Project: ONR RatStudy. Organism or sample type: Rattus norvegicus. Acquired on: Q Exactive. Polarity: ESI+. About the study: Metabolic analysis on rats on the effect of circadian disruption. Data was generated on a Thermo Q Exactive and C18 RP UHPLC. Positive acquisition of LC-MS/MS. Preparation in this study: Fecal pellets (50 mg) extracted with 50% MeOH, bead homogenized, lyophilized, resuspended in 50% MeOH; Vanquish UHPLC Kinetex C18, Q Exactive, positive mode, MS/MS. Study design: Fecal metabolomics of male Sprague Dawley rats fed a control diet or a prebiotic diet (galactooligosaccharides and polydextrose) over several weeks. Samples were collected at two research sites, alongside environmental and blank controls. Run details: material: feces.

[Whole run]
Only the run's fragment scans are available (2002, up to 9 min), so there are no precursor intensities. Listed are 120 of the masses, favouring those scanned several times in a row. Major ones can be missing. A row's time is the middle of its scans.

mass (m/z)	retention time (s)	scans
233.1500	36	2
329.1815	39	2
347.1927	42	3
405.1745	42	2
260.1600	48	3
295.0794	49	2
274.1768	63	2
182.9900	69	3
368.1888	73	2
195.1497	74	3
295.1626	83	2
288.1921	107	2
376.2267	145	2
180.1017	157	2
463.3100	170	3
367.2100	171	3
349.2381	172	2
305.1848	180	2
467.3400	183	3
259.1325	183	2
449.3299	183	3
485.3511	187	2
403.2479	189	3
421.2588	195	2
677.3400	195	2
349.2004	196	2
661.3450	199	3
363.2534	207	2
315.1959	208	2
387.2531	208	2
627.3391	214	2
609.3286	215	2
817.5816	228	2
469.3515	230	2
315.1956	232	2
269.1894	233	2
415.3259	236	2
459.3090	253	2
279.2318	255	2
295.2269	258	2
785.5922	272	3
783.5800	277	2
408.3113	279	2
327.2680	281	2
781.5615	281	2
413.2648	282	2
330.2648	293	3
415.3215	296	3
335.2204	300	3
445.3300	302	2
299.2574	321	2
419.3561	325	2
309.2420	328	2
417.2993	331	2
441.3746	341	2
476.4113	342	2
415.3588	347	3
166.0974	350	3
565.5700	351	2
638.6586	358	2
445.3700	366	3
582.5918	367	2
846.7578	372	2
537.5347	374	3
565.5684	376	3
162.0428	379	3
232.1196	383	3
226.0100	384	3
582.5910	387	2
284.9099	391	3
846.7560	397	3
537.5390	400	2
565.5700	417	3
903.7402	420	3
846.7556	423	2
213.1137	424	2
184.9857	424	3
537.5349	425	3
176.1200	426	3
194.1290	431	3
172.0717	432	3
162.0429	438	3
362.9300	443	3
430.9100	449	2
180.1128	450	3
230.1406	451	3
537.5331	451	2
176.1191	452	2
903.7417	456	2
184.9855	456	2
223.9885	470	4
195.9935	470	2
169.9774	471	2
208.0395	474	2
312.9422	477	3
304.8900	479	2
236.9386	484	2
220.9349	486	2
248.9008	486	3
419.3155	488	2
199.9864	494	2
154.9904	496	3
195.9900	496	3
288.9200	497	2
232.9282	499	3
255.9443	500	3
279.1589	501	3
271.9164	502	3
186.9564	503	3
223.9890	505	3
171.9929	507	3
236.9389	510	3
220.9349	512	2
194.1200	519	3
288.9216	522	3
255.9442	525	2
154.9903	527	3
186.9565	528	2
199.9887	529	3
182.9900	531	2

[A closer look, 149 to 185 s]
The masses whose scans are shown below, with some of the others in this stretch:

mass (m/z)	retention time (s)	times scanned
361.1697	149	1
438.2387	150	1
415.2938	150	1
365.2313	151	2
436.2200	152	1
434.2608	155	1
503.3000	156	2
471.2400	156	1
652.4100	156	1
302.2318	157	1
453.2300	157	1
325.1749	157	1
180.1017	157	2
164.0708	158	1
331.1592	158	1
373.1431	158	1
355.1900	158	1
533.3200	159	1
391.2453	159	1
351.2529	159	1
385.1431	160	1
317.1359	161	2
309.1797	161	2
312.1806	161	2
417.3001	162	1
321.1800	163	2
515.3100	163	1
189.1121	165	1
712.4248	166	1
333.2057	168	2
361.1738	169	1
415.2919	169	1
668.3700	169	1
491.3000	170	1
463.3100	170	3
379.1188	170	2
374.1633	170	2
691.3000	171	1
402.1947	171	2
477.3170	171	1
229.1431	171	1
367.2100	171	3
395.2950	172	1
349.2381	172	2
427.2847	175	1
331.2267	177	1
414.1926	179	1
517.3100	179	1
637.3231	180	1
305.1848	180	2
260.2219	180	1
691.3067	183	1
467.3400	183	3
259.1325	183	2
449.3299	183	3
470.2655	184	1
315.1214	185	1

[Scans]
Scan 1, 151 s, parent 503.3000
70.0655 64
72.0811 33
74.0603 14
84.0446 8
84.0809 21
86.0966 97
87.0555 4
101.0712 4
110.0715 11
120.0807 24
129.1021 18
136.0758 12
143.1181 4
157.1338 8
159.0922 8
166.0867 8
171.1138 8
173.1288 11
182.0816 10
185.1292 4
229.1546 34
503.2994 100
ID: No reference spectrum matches. No formula scored well. Low-mass fragments fit 159.0922 C10H11N2+, 120.0807 C8H10N+, 86.0966 C5H12N+, 84.0809 C5H10N+, 84.0446 C4H6NO+, 74.0603 C3H8NO+, 72.0811 C4H10N+, 70.0655 C4H8N+.

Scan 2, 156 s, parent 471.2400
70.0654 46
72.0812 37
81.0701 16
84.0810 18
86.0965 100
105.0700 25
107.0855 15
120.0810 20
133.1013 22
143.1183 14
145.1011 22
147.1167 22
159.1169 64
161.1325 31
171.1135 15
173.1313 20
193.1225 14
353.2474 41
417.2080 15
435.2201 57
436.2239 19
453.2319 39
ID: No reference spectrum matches. Ranked ion formulas (unconfirmed): C28H31N4O3+, score 0.17; C25H32FN4O4+, score 0.11. Mass differences fit H2O to 453.2319, 2 H2O to 435.2201, 3 H2O to 417.2080. Low-mass fragments fit 161.1325 C12H17+, 159.1169 C12H15+, 147.1167 C11H15+, 145.1011 C11H13+, 143.1183 C7H15N2O+, 120.0810 C8H10N+, 107.0855 C8H11+, 105.0700 C8H9+, 86.0965 C5H12N+, 84.0810 C5H10N+, 81.0701 C6H9+, 72.0812 C4H10N+, 70.0654 C4H8N+.

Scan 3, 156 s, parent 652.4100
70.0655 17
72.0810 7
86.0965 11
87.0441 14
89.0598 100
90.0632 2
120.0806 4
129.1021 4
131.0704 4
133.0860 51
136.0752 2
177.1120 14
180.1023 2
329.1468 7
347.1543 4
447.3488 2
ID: Likely HO-PEG14-OH, OCCOCCOCCOCCOCCOCCOCCOCCOCCOCCOCCOCCOCCOCCO (C28H58O15, [M+NH4]+). Confidence 0.82. Likely class: Organooxygen compounds.
Chance of each structure for C28H58O15 [M+NH4]+: 0.82 HO-PEG14-OH, OCCOCCOCCOCCOCCOCCOCCOCCOCCOCCOCCOCCOCCOCCO; 0.18 other
Peaks: 87.0441 C4H7O2+; 89.0598 C4H9O2+ from *CCOCCO; 131.0704 C6H11O3+; 177.1120 C8H17O4+ from *CCOCCOCCOCCO

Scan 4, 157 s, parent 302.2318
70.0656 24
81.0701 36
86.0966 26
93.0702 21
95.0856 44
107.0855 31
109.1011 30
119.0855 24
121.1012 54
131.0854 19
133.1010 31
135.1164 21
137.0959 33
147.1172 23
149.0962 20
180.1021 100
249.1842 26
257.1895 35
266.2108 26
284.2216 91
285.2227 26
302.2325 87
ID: Best ion formula, uncertain: C16H32NO4+. Confidence 0.78.
Peaks: 70.0656 C4H8N+; 81.0701 C6H9+; 86.0966 C5H12N+; 93.0702 C7H9+; 95.0856 C7H11+; 107.0855 C8H11+; 109.1011 C8H13+; 119.0855 C9H11+; 131.0854 C10H11+; 135.1164 C10H15+; 137.0959 C9H13O+; 147.1172 C11H15+; 149.0962 C10H13O+; 249.1842 C16H25O2+ loss of 2 H2O + NH3; 266.2108 C16H28NO2+ loss of 2 H2O; 284.2216 C16H30NO3+ loss of H2O; 302.2325 C16H32NO4+ (precursor)

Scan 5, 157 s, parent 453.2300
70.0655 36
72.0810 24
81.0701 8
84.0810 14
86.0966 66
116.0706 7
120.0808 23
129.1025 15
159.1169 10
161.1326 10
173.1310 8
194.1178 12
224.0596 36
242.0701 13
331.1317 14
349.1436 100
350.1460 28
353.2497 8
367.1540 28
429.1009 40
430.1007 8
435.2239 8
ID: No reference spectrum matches. No formula scored well. Low-mass fragments fit 161.1326 C12H17+, 159.1169 C12H15+, 120.0808 C8H10N+, 116.0706 C5H10NO2+, 86.0966 C5H12N+, 84.0810 C5H10N+, 81.0701 C6H9+, 72.0810 C4H10N+, 70.0655 C4H8N+.

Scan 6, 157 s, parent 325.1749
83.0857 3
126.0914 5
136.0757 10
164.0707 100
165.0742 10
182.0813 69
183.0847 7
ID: Best ion formula, uncertain: C16H25N2O5+. This spectrum alone may not be enough to confirm it. Confidence 0.56.
Peaks: 126.0914 C7H12NO+; 136.0757 C8H10NO+; 164.0707 C9H10NO2+; 182.0813 C9H12NO3+

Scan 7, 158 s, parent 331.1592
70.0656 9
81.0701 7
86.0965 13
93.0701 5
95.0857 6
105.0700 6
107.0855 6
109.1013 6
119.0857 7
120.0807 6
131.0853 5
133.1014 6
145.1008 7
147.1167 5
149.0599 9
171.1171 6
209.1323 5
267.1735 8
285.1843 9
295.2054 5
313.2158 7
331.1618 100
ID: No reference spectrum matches. No formula scored well. Low-mass fragments fit 171.1171 C13H15+, 147.1167 C11H15+, 131.0853 C10H11+, 120.0807 C8H10N+, 119.0857 C9H11+, 109.1013 C8H13+, 107.0855 C8H11+, 105.0700 C8H9+, 95.0857 C7H11+, 93.0701 C7H9+, 86.0965 C5H12N+, 81.0701 C6H9+, 70.0656 C4H8N+.

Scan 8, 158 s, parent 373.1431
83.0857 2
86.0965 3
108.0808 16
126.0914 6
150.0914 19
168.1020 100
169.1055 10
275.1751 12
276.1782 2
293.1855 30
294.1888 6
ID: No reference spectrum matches. Ranked ion formulas (unconfirmed): C16H25N2O6S+, score 0.36. Mass differences fit SO3 to 293.1855. Low-mass fragments fit 108.0808 C7H10N+.

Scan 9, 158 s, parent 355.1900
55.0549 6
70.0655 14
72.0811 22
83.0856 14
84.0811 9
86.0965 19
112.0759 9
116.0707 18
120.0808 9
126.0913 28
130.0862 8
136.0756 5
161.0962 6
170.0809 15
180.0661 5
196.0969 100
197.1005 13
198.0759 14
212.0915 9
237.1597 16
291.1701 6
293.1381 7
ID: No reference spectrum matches. No formula scored well. Low-mass fragments fit 120.0808 C8H10N+, 116.0707 C5H10NO2+, 86.0965 C5H12N+, 84.0811 C5H10N+, 83.0856 C6H11+, 72.0811 C4H10N+, 70.0655 C4H8N+, 55.0549 C4H7+.

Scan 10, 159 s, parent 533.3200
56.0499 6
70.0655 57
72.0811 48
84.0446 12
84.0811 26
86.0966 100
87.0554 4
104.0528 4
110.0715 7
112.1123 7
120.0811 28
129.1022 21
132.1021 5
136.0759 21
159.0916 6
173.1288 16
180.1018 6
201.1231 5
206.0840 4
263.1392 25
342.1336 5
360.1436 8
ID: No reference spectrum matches. No formula scored well. Low-mass fragments fit 159.0916 C10H11N2+, 120.0811 C8H10N+, 112.1123 C7H14N+, 86.0966 C5H12N+, 84.0811 C5H10N+, 84.0446 C4H6NO+, 72.0811 C4H10N+, 70.0655 C4H8N+, 56.0499 C3H6N+.

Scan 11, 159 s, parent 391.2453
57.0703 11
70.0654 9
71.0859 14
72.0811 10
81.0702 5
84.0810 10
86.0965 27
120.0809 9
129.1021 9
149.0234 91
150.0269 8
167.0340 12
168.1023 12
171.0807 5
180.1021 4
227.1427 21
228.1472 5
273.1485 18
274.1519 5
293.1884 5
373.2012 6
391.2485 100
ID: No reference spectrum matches. No formula scored well. Low-mass fragments fit 120.0809 C8H10N+, 86.0965 C5H12N+, 84.0810 C5H10N+, 81.0702 C6H9+, 72.0811 C4H10N+, 71.0859 C5H11+, 70.0654 C4H8N+, 57.0703 C4H9+.

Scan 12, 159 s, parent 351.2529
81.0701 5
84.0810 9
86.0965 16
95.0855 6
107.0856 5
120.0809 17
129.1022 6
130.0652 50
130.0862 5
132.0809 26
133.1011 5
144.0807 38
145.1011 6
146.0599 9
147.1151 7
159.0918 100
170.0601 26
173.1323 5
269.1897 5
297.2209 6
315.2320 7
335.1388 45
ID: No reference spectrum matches. No formula scored well. Low-mass fragments fit 159.0918 C10H11N2+, 145.1011 C11H13+, 144.0807 C10H10N+, 132.0809 C9H10N+, 130.0652 C9H8N+, 120.0809 C8H10N+, 107.0856 C8H11+, 95.0855 C7H11+, 86.0965 C5H12N+, 84.0810 C5H10N+, 81.0701 C6H9+.

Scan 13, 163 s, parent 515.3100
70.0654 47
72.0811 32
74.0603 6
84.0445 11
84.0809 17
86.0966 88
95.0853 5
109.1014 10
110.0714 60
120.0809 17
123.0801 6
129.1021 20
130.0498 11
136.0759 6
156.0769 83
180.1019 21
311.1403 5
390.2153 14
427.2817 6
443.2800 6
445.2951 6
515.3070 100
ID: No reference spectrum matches. No formula scored well. Low-mass fragments fit 130.0498 C5H8NO3+, 120.0809 C8H10N+, 109.1014 C8H13+, 95.0853 C7H11+, 86.0966 C5H12N+, 84.0809 C5H10N+, 84.0445 C4H6NO+, 74.0603 C3H8NO+, 72.0811 C4H10N+, 70.0654 C4H8N+.

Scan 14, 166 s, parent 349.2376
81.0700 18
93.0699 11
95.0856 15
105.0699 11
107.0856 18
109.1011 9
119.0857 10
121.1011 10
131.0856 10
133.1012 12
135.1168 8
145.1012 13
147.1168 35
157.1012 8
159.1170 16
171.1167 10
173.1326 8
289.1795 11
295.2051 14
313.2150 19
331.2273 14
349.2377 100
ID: Level 3: related to the [M+H-H2O]+ ion of cholic acid, CC(CCC(=O)O)C1CCC2C3C(O)CC4CC(O)CCC4(C)C3CC(O)C12C, with -C3H6 (-42.0470 Da). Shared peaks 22, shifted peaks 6. That gives C21H33O4+. The link is tentative.
Peaks: 81.0700 C6H9+; 93.0699 C7H9+; 95.0856 C7H11+; 105.0699 C8H9+; 107.0856 C8H11+; 109.1011 C8H13+; 119.0857 C9H11+; 131.0856 C10H11+; 135.1168 C10H15+; 145.1012 C11H13+; 147.1168 C11H15+; 157.1012 C12H13+; 159.1170 C12H15+; 171.1167 C13H15+; 173.1326 C13H17+; 295.2051 C21H27O+ loss of 3 H2O; 313.2150 C21H29O2+ loss of 2 H2O; 331.2273 C21H31O3+ loss of H2O; 349.2377 C21H33O4+ (precursor)

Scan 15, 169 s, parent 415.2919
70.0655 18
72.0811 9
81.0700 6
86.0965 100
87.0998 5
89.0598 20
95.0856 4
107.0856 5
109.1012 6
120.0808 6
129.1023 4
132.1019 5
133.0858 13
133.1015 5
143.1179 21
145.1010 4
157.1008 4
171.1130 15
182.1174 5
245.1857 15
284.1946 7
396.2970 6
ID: Likely formula C20H38N4O5 ([M+H]+, ion C20H39N4O5+). Confidence 0.91.
Peaks: 70.0655 C4H8N+; 72.0811 C4H10N+; 81.0700 C6H9+; 86.0965 C5H12N+; 95.0856 C7H11+; 107.0856 C8H11+; 109.1012 C8H13+; 120.0808 C8H10N+; 129.1023 C6H13N2O+; 132.1019 C6H14NO2+; 143.1179 C7H15N2O+; 145.1010 C11H13+; 157.1008 C12H13+; 171.1130 C8H15N2O2+; 182.1174 C10H16NO2+; 245.1857 C12H25N2O3+

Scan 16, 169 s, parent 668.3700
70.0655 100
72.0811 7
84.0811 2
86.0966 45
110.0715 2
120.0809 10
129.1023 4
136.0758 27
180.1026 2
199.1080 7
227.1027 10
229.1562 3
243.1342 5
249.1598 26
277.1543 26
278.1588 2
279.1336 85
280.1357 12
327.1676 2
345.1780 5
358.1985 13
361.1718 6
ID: Likely formula C35H49N5O8 ([M+H]+, ion C35H50N5O8+). Confidence 0.96.
Chance of each structure for C35H49N5O8 [M+H]+: 0.07 CCC(C)C(N)C(=O)NC(C(=O)NC(Cc1ccc(O)cc1)C(=O)N1CCCC1C(=O)NC(Cc1ccc(O)cc1)C(=O)O)C(C)CC (in silico); 0.05 CCC(C)C(NC(=O)C(N)CC(C)C)C(=O)NC(Cc1ccc(O)cc1)C(=O)N1CCCC1C(=O)NC(Cc1ccc(O)cc1)C(=O)O (in silico); 0.88 other
Peaks: 70.0655 C4H8N+; 72.0811 C4H10N+; 86.0966 C5H12N+; 120.0809 C8H10N+; 129.1023 C6H13N2O+; 136.0758 C8H10NO+; 199.1080 C9H15N2O3+; 227.1027 C10H15N2O4+; 243.1342 C11H19N2O4+; 249.1598 C14H21N2O2+; 277.1543 C15H21N2O3+; 279.1336 C14H19N2O4+; 345.1780 C14H25N4O6+; 358.1985 C16H28N3O6+

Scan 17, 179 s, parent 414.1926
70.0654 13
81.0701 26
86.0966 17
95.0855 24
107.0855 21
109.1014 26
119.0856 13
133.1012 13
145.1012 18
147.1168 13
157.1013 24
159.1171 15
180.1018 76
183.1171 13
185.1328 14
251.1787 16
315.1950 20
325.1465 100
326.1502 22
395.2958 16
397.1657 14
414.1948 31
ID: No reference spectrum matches. Ranked ion formulas (unconfirmed): C23H28NO6+, score 0.59. If C23H28NO6+: assigned product ions: 397.1657 C23H25O6+, 315.1950 C20H27O3+, 251.1787 C19H23+, 185.1328 C14H17+, 183.1171 C14H15+, 180.1018 C10H14NO2+, 159.1171 C12H15+, 157.1013 C12H13+, 147.1168 C11H15+, 145.1012 C11H13+, 119.0856 C9H11+, 109.1014 C8H13+, 107.0855 C8H11+, 95.0855 C7H11+, 81.0701 C6H9+. Mass differences fit NH3 to 397.1657.

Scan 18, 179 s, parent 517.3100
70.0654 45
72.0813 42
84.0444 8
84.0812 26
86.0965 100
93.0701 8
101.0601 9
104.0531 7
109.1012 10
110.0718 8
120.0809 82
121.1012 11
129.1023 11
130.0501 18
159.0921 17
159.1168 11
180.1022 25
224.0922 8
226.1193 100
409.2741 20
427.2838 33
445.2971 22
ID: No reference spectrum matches. Ranked ion formulas (unconfirmed): C29H45N2O4S+, score 0.30. Low-mass fragments fit 159.1168 C12H15+, 159.0921 C10H11N2+, 130.0501 C5H8NO3+, 120.0809 C8H10N+, 109.1012 C8H13+, 101.0601 C5H9O2+, 93.0701 C7H9+, 86.0965 C5H12N+, 84.0812 C5H10N+, 84.0444 C4H6NO+, 72.0813 C4H10N+, 70.0654 C4H8N+.

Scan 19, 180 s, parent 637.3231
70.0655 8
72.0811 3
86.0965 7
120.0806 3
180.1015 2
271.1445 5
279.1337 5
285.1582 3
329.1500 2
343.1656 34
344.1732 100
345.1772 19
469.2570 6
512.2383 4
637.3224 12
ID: Likely formula C17H22N2O4 ([2M+H]+, ion C34H45N4O8+). Another ion of the same compound would help confirm this. Confidence 0.78.
Peaks: 70.0655 C4H8N+; 86.0965 C5H12N+; 271.1445 C16H19N2O2+; 279.1337 C14H19N2O4+; 343.1656 C19H23N2O4+; 344.1732 C19H24N2O4+•; 512.2383 C27H34N3O7+; 637.3224 C34H45N4O8+ (precursor)

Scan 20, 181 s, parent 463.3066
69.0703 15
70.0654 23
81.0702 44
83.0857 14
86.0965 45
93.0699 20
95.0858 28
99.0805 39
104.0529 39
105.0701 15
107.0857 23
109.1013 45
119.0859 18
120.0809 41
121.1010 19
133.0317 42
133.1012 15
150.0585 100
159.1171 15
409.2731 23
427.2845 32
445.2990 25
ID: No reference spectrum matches. No formula scored well. Mass differences fit 2 H2O to 427.2845. Low-mass fragments fit 159.1171 C12H15+, 120.0809 C8H10N+, 119.0859 C9H11+, 109.1013 C8H13+, 107.0857 C8H11+, 105.0701 C8H9+, 95.0858 C7H11+, 93.0699 C7H9+, 86.0965 C5H12N+, 83.0857 C6H11+, 81.0702 C6H9+, 70.0654 C4H8N+, 69.0703 C5H9+.

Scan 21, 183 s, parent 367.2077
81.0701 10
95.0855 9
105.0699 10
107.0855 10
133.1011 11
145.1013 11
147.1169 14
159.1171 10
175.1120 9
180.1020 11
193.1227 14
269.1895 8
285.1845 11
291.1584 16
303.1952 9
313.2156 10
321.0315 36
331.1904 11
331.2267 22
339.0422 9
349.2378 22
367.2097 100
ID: Best ion formula, uncertain: C18H32NaO6+. Another ion of the same compound would help confirm this. Confidence 0.59.
Peaks: 81.0701 C6H9+; 95.0855 C7H11+; 105.0699 C8H9+; 107.0855 C8H11+; 145.1013 C11H13+; 147.1169 C11H15+; 159.1171 C12H15+; 175.1120 C12H15O+; 193.1227 C12H17O2+; 303.1952 C17H28NaO3+ loss of CH2O2 + H2O; 367.2097 C18H32NaO6+ (precursor)

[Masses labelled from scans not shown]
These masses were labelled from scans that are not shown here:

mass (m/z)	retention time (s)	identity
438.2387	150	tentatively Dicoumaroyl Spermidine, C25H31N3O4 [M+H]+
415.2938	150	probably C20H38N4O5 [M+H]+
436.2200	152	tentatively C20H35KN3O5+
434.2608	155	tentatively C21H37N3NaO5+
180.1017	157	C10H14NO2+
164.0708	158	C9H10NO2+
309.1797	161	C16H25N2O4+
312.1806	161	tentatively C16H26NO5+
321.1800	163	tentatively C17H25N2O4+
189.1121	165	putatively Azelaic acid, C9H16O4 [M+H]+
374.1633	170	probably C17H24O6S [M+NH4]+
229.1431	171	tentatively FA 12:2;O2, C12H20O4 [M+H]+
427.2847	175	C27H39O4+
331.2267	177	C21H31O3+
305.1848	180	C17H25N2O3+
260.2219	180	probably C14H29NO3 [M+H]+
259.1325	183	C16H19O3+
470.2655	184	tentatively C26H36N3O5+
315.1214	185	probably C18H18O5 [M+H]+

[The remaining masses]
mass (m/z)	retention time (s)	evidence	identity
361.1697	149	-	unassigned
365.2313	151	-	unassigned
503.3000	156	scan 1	unassigned
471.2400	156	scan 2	unassigned
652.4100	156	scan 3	likely HO-PEG14-OH, C28H58O15 [M+NH4]+, usually a lab contaminant
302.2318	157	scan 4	tentatively C16H32NO4+
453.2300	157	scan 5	unassigned
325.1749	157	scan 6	tentatively C16H25N2O5+
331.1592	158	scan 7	unassigned
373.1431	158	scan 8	unassigned
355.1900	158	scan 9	unassigned
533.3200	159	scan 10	unassigned
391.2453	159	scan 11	unassigned
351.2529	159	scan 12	unassigned
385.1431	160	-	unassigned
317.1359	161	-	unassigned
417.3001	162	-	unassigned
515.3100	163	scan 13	unassigned
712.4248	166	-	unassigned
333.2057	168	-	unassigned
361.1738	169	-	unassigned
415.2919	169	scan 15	probably C20H38N4O5 [M+H]+
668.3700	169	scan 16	probably C35H49N5O8 [M+H]+
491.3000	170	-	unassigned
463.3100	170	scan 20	unassigned
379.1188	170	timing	probably [M+Na]+ of the molecule that gives 374.1633 (C17H24O6S)
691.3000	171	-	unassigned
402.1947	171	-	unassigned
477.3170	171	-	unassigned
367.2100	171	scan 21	tentatively C18H32NaO6+
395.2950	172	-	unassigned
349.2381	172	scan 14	C21H33O4+
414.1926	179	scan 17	unassigned
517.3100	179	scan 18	unassigned
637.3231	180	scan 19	probably C17H22N2O4 [2M+H]+
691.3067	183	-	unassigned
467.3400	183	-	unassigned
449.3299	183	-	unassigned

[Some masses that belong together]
- At 170 s, 2 masses probably come from one molecule, C17H24O6S: 374.1633 [M+NH4]+ and 379.1188 [M+Na]+.